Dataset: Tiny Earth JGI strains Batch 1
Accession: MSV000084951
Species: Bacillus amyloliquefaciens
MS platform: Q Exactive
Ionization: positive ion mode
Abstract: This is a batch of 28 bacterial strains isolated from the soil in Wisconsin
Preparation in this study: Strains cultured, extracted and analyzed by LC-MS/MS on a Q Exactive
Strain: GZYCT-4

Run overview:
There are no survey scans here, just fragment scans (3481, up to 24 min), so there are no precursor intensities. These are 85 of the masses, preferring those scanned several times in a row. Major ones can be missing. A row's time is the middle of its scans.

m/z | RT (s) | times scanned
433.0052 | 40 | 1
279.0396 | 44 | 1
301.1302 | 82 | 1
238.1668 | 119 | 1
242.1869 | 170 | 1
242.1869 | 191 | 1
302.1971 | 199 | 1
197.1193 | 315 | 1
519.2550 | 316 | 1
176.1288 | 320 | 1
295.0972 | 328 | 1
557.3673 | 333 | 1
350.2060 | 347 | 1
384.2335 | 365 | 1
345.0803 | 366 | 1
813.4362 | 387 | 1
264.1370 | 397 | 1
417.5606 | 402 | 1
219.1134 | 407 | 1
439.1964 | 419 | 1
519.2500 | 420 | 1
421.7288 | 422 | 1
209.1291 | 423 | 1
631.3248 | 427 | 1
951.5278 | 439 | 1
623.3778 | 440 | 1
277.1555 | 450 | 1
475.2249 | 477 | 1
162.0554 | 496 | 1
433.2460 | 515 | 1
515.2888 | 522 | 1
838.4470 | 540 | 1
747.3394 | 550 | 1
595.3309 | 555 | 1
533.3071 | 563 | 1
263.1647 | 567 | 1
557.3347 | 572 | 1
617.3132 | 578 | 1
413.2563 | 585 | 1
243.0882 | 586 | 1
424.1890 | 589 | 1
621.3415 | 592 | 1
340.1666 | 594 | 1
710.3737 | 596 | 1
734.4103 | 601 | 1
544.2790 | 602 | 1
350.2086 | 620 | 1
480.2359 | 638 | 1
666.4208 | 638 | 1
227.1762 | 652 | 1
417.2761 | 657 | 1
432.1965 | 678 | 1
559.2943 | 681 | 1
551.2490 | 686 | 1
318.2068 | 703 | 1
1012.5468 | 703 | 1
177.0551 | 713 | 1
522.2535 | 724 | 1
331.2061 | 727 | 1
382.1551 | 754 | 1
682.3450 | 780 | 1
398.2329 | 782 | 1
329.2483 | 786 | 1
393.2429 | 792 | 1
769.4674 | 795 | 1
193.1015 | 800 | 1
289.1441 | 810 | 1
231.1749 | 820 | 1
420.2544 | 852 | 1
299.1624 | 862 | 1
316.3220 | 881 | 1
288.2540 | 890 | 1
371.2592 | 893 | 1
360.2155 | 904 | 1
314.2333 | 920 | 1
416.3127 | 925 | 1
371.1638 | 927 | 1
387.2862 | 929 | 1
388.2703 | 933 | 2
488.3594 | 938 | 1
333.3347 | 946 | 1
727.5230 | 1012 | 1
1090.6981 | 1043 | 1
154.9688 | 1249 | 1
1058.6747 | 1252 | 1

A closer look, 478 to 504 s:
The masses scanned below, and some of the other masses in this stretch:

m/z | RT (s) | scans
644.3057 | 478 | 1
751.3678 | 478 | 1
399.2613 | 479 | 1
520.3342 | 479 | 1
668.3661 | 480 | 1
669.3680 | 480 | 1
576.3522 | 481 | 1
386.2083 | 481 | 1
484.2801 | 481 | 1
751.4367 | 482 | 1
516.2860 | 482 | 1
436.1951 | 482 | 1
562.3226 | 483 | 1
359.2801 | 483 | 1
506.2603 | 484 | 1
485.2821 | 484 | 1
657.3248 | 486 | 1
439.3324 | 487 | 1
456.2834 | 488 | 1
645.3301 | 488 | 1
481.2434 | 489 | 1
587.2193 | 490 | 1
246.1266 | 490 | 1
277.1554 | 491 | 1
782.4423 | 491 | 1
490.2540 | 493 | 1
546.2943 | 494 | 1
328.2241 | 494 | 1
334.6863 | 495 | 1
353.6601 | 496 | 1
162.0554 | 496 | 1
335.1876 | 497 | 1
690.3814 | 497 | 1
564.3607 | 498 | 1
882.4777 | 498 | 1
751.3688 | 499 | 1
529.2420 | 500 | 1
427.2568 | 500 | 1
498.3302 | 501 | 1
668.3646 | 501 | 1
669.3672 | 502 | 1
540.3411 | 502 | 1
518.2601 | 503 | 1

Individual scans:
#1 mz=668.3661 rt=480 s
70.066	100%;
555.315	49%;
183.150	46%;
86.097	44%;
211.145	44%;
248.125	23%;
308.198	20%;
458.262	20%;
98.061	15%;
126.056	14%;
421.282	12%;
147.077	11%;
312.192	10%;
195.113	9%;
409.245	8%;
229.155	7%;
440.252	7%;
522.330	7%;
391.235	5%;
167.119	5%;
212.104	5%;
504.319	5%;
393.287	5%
C30H50N7O10+; most likely C30H49N7O10 as [M+H]+. No structure assigned.
Peak assignments: 70.066 = C4H8N+; 86.097 = C5H12N+; 98.061 = C5H8NO+; 126.056 = C6H8NO2+; 147.077 = C5H11N2O3+; 167.119 = C9H15N2O+; 183.150 = C10H19N2O+; 195.113 = C10H15N2O2+; 211.145 = C11H19N2O2+; 212.104 = C9H14N3O3+; 229.155 = C11H21N2O3+; 248.125 = C9H18N3O5+; 308.198 = C16H26N3O3+; 312.192 = C15H26N3O4+; 393.287 = C21H37N4O3+; 458.262 = C20H36N5O7+; 555.315 = C25H43N6O8+

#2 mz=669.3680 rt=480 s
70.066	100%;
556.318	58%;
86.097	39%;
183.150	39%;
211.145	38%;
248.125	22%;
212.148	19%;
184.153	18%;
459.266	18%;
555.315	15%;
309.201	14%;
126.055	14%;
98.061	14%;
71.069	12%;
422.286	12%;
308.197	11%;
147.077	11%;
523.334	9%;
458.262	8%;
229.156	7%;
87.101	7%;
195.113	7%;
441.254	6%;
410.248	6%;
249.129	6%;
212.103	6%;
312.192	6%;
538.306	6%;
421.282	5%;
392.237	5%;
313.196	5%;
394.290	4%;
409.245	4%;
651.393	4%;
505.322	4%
Best ion formula, uncertain: C30H50N7O10+. What was isolated is the M+1 isotope of that ion.

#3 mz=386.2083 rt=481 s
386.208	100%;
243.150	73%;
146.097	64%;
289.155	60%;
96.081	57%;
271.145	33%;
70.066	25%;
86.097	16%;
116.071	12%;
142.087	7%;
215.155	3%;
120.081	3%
Best ion formula, uncertain: C21H28N3O4+.
Peak assignments: 70.066 = C4H8N+; 86.097 = C5H12N+; 96.081 = C6H10N+; 116.071 = C5H10NO2+; 120.081 = C8H10N+; 142.087 = C7H12NO2+; 146.097 = C10H12N+; 215.155 = C14H19N2+; 243.150 = C15H19N2O+; 271.145 = C16H19N2O2+; 289.155 = C16H21N2O3+ (loss of C5H7NO); 386.208 = C21H28N3O4+ precursor

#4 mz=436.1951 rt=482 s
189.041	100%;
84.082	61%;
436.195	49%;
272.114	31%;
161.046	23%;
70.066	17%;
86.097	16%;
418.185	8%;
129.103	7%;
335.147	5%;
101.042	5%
Ranked ion formulas (unconfirmed): C18H34N3O5S2+, score 0.24. Fragments with one fitting formula: 129.103 C6H13N2O+, 86.097 C5H12N+, 84.082 C5H10N+.

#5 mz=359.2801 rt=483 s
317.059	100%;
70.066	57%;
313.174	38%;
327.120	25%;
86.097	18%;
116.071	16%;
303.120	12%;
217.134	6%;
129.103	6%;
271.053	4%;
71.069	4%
Fragments with one fitting formula: 129.103 C6H13N2O+, 116.071 C5H10NO2+, 86.097 C5H12N+.

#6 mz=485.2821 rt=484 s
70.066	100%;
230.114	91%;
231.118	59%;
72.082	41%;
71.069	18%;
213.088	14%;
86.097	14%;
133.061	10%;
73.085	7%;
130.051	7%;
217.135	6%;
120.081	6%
Fragments with one fitting formula: 130.051 C5H8NO3+, 120.081 C8H10N+, 86.097 C5H12N+.

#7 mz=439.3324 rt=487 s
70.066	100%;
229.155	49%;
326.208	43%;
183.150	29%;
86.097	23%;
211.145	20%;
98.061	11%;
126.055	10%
Fragments with one fitting formula: 126.055 C6H8NO2+, 98.061 C5H8NO+, 86.097 C5H12N+.

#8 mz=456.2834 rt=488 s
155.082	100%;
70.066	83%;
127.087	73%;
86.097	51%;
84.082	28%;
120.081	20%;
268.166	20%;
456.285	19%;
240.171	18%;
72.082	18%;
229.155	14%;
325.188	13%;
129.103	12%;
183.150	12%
C21H38N5O6+; most likely C21H37N5O6 as [M+H]+. No structure assigned.
Peak assignments: 70.066 = C4H8N+; 72.082 = C4H10N+; 84.082 = C5H10N+; 86.097 = C5H12N+; 120.081 = C8H10N+; 127.087 = C6H11N2O+; 129.103 = C6H13N2O+; 155.082 = C7H11N2O2+; 183.150 = C10H19N2O+; 229.155 = C11H21N2O3+; 240.171 = C12H22N3O2+; 268.166 = C13H22N3O3+; 325.188 = C15H25N4O4+; 456.285 = C21H38N5O6+ precursor

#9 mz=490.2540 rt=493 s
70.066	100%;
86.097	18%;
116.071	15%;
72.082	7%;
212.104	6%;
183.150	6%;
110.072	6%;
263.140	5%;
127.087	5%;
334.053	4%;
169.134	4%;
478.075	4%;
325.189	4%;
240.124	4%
Best ion formula, uncertain: C23H37N3NaO7+. Another ion of the same compound would help confirm this.
Peak assignments: 70.066 = C4H8N+; 72.082 = C4H10N+; 86.097 = C5H12N+; 110.072 = C5H8N3+; 116.071 = C5H10NO2+; 127.087 = C6H11N2O+; 169.134 = C9H17N2O+; 183.150 = C10H19N2O+; 212.104 = C9H14N3O3+; 240.124 = C12H18NO4+; 263.140 = C14H19N2O3+; 325.189 = C18H26N2NaO2+

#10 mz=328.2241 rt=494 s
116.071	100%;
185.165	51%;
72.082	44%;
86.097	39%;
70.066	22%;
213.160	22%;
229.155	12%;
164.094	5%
C16H30N3O4+; most likely C16H29N3O4 as [M+H]+. No structure assigned.
Peak assignments: 70.066 = C4H8N+; 72.082 = C4H10N+; 86.097 = C5H12N+; 116.071 = C5H10NO2+; 185.165 = C10H21N2O+; 213.160 = C11H21N2O2+; 229.155 = C11H21N2O3+ (loss of C5H9NO)
Possible structures for C16H29N3O4 [M+H]+ (probability): Ile-Val-Pro, CCC(C)C(N)C(=O)NC(C(=O)N1CCCC1C(=O)O)C(C)C, p=0.10; Val-Ile-Pro, CCC(C)C(NC(=O)C(N)C(C)C)C(=O)N1CCCC1C(=O)O, p=0.08; Leu-Val-Pro, CC(C)CC(N)C(=O)NC(C(=O)N1CCCC1C(=O)O)C(C)C, p=0.06; Val-Leu-Pro, CC(C)CC(NC(=O)C(N)C(C)C)C(=O)N1CCCC1C(=O)O, p=0.04; other, p=0.72

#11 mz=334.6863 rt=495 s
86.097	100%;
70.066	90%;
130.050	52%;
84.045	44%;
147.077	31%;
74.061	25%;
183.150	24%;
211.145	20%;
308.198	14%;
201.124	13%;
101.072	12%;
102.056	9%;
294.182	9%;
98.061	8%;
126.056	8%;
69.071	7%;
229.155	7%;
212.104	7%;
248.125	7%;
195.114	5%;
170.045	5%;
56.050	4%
Fragments with one fitting formula: 130.050 C5H8NO3+, 126.056 C6H8NO2+, 102.056 C4H8NO2+, 101.072 C4H9N2O+, 98.061 C5H8NO+, 86.097 C5H12N+, 84.045 C4H6NO+.

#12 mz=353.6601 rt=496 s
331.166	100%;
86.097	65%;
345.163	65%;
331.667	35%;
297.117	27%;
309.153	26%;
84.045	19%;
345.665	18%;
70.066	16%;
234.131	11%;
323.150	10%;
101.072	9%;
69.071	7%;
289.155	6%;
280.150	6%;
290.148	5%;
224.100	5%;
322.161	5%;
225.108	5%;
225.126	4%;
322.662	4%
Fragments with one fitting formula: 101.072 C4H9N2O+, 86.097 C5H12N+, 84.045 C4H6NO+.

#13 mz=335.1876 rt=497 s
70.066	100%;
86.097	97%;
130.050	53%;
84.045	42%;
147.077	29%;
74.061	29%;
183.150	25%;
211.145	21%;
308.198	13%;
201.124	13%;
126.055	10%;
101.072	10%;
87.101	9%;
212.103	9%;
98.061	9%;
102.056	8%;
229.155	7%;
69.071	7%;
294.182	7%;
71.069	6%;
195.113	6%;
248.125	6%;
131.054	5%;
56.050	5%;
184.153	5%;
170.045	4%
Fragments with one fitting formula: 130.050 C5H8NO3+, 126.055 C6H8NO2+, 102.056 C4H8NO2+, 101.072 C4H9N2O+, 98.061 C5H8NO+, 86.097 C5H12N+, 84.045 C4H6NO+.

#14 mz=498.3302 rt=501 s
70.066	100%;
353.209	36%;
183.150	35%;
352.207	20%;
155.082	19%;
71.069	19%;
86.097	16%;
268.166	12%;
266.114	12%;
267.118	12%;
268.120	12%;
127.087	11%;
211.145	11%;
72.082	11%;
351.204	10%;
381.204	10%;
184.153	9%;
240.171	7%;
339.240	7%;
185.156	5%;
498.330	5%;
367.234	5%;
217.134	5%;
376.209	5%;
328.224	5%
C24H44N5O6+; most likely C24H43N5O6 as [M+H]+. No structure assigned. A better scan would help confirm this.
Peak assignments: 70.066 = C4H8N+; 72.082 = C4H10N+; 86.097 = C5H12N+; 127.087 = C6H11N2O+; 155.082 = C7H11N2O2+; 183.150 = C10H19N2O+; 211.145 = C11H19N2O2+; 217.134 = C13H17N2O+; 240.171 = C12H22N3O2+; 266.114 = C12H16N3O4+; 267.118 = C21H15+; 268.166 = C13H22N3O3+; 328.224 = C16H30N3O4+; 339.240 = C17H31N4O3+; 351.204 = C17H27N4O4+; 353.209 = C18H29N2O5+; 381.204 = C19H29N2O6+; 498.330 = C24H44N5O6+ precursor

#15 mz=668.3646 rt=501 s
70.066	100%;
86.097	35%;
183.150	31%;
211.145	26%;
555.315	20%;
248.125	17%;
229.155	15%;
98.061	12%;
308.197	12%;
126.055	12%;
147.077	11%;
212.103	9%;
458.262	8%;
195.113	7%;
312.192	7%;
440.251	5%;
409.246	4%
C30H50N7O10+; most likely C30H49N7O10 as [M+H]+. No structure assigned.
Peak assignments: 70.066 = C4H8N+; 86.097 = C5H12N+; 98.061 = C5H8NO+; 126.055 = C6H8NO2+; 147.077 = C5H11N2O3+; 183.150 = C10H19N2O+; 195.113 = C10H15N2O2+; 211.145 = C11H19N2O2+; 212.103 = C9H14N3O3+; 229.155 = C11H21N2O3+; 248.125 = C9H18N3O5+; 308.197 = C16H26N3O3+; 312.192 = C15H26N3O4+; 458.262 = C20H36N5O7+; 555.315 = C25H43N6O8+

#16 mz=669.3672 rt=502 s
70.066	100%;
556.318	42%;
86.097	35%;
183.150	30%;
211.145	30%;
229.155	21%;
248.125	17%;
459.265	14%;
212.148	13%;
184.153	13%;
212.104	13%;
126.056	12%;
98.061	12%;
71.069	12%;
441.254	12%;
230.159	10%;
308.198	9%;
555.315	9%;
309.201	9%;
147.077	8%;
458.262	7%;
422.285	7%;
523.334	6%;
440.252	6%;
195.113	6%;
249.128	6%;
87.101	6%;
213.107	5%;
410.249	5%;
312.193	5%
C30H50N7O10+; most likely C30H49N7O10 as [M+H]+. No structure assigned. What was isolated is the M+1 isotope of that ion.

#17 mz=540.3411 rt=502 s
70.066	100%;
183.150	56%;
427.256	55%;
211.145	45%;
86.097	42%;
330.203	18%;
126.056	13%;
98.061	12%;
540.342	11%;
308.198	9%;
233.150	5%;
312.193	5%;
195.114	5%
Tentatively CCC(C)C(N)C(=O)N1CCCC1C(=O)N1CCCC1C(=O)NC(CC(C)C)C(=O)NC(C(=O)O)C(C)O or a related isomer (C26H45N5O7, [M+H]+).
Peak assignments: 70.066 = C4H8N+; 86.097 = C5H12N+; 98.061 = C5H8NO+; 126.056 = C6H8NO2+; 183.150 = C10H19N2O+; 195.114 = C10H15N2O2+; 211.145 = C11H19N2O2+; 233.150 = C10H21N2O4+; 308.198 = C16H26N3O3+; 312.193 = C15H26N3O4+; 330.203 = C15H28N3O5+; 427.256 = C20H35N4O6+; 540.342 = C26H46N5O7+ precursor
Possible structures for C26H45N5O7 [M+H]+ (probability): CCC(C)C(N)C(=O)N1CCCC1C(=O)N1CCCC1C(=O)NC(CC(C)C)C(=O)NC(C(=O)O)C(C)O, p=0.28; CCC(C)C(N)C(=O)N1CCCC1C(=O)N1CCCC1C(=O)NC(C(=O)NC(C(=O)O)C(C)O)C(C)CC (in silico), p=0.03; CC(C)CC(N)C(=O)N1CCCC1C(=O)N1CCCC1C(=O)NC(CC(C)C)C(=O)NC(C(=O)O)C(C)O (in silico), p=0.03; other, p=0.66

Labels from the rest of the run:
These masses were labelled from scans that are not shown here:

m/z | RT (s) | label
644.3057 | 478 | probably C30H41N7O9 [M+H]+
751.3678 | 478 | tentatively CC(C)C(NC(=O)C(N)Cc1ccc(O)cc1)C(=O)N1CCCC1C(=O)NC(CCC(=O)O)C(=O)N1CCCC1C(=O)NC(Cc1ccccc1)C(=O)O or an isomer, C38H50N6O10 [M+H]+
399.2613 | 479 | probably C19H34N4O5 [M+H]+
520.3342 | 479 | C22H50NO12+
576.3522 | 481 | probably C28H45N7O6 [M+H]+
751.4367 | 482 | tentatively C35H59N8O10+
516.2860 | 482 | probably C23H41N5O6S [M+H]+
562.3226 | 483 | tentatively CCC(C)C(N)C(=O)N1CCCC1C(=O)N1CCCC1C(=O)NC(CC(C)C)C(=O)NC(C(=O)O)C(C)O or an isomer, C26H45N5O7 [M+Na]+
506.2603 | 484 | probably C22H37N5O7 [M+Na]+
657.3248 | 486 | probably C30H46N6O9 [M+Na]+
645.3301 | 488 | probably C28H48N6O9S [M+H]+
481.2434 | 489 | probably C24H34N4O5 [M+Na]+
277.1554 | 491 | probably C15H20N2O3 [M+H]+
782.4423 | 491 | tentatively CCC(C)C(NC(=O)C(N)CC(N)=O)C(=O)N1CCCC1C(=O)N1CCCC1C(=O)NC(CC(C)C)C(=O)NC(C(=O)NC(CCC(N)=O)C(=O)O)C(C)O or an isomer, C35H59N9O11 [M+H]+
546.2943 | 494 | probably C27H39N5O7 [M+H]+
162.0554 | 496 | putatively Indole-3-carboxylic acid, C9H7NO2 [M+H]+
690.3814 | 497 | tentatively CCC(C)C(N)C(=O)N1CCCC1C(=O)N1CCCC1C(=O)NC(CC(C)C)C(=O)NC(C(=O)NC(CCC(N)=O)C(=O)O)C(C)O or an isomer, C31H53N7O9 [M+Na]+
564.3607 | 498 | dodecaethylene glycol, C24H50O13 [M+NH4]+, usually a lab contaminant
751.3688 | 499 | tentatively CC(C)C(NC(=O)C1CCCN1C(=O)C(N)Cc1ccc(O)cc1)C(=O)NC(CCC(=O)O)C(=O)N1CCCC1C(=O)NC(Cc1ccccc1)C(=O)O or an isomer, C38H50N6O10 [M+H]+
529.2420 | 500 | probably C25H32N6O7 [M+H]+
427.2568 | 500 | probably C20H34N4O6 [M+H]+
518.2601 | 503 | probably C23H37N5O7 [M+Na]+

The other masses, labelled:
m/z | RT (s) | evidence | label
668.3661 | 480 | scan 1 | probably C30H49N7O10 [M+H]+
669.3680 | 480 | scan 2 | perhaps an isotope peak of C30H50N7O10+
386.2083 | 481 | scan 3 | tentatively C21H28N3O4+
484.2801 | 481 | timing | probably [M+H]+ of the molecule that gives 506.2603 (C22H37N5O7)
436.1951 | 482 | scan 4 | unlabelled
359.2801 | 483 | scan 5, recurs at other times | unlabelled (perhaps background, or a peak's tail)
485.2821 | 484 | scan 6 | unlabelled
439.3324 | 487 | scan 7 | unlabelled
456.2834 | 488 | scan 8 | probably C21H37N5O6 [M+H]+
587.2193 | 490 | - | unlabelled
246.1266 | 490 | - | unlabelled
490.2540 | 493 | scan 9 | tentatively C23H37N3NaO7+
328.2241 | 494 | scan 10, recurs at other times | probably C16H29N3O4 [M+H]+ (perhaps background, or a peak's tail)
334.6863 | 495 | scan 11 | unlabelled
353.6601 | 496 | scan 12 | unlabelled
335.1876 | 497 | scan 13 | unlabelled
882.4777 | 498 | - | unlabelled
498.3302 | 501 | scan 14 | probably C24H43N5O6 [M+H]+
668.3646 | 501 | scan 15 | probably C30H49N7O10 [M+H]+
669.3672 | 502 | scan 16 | perhaps an isotope peak of C30H50N7O10+
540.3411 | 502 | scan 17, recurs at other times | tentatively CCC(C)C(N)C(=O)N1CCCC1C(=O)N1CCCC1C(=O)NC(CC(C)C)C(=O)NC(C(=O)O)C(C)O or an isomer, C26H45N5O7 [M+H]+ (perhaps background, or a peak's tail)

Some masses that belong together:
- At 484 s, 2 masses probably come from one molecule, C22H37N5O7: 506.2603 [M+Na]+ and 484.2801 [M+H]+.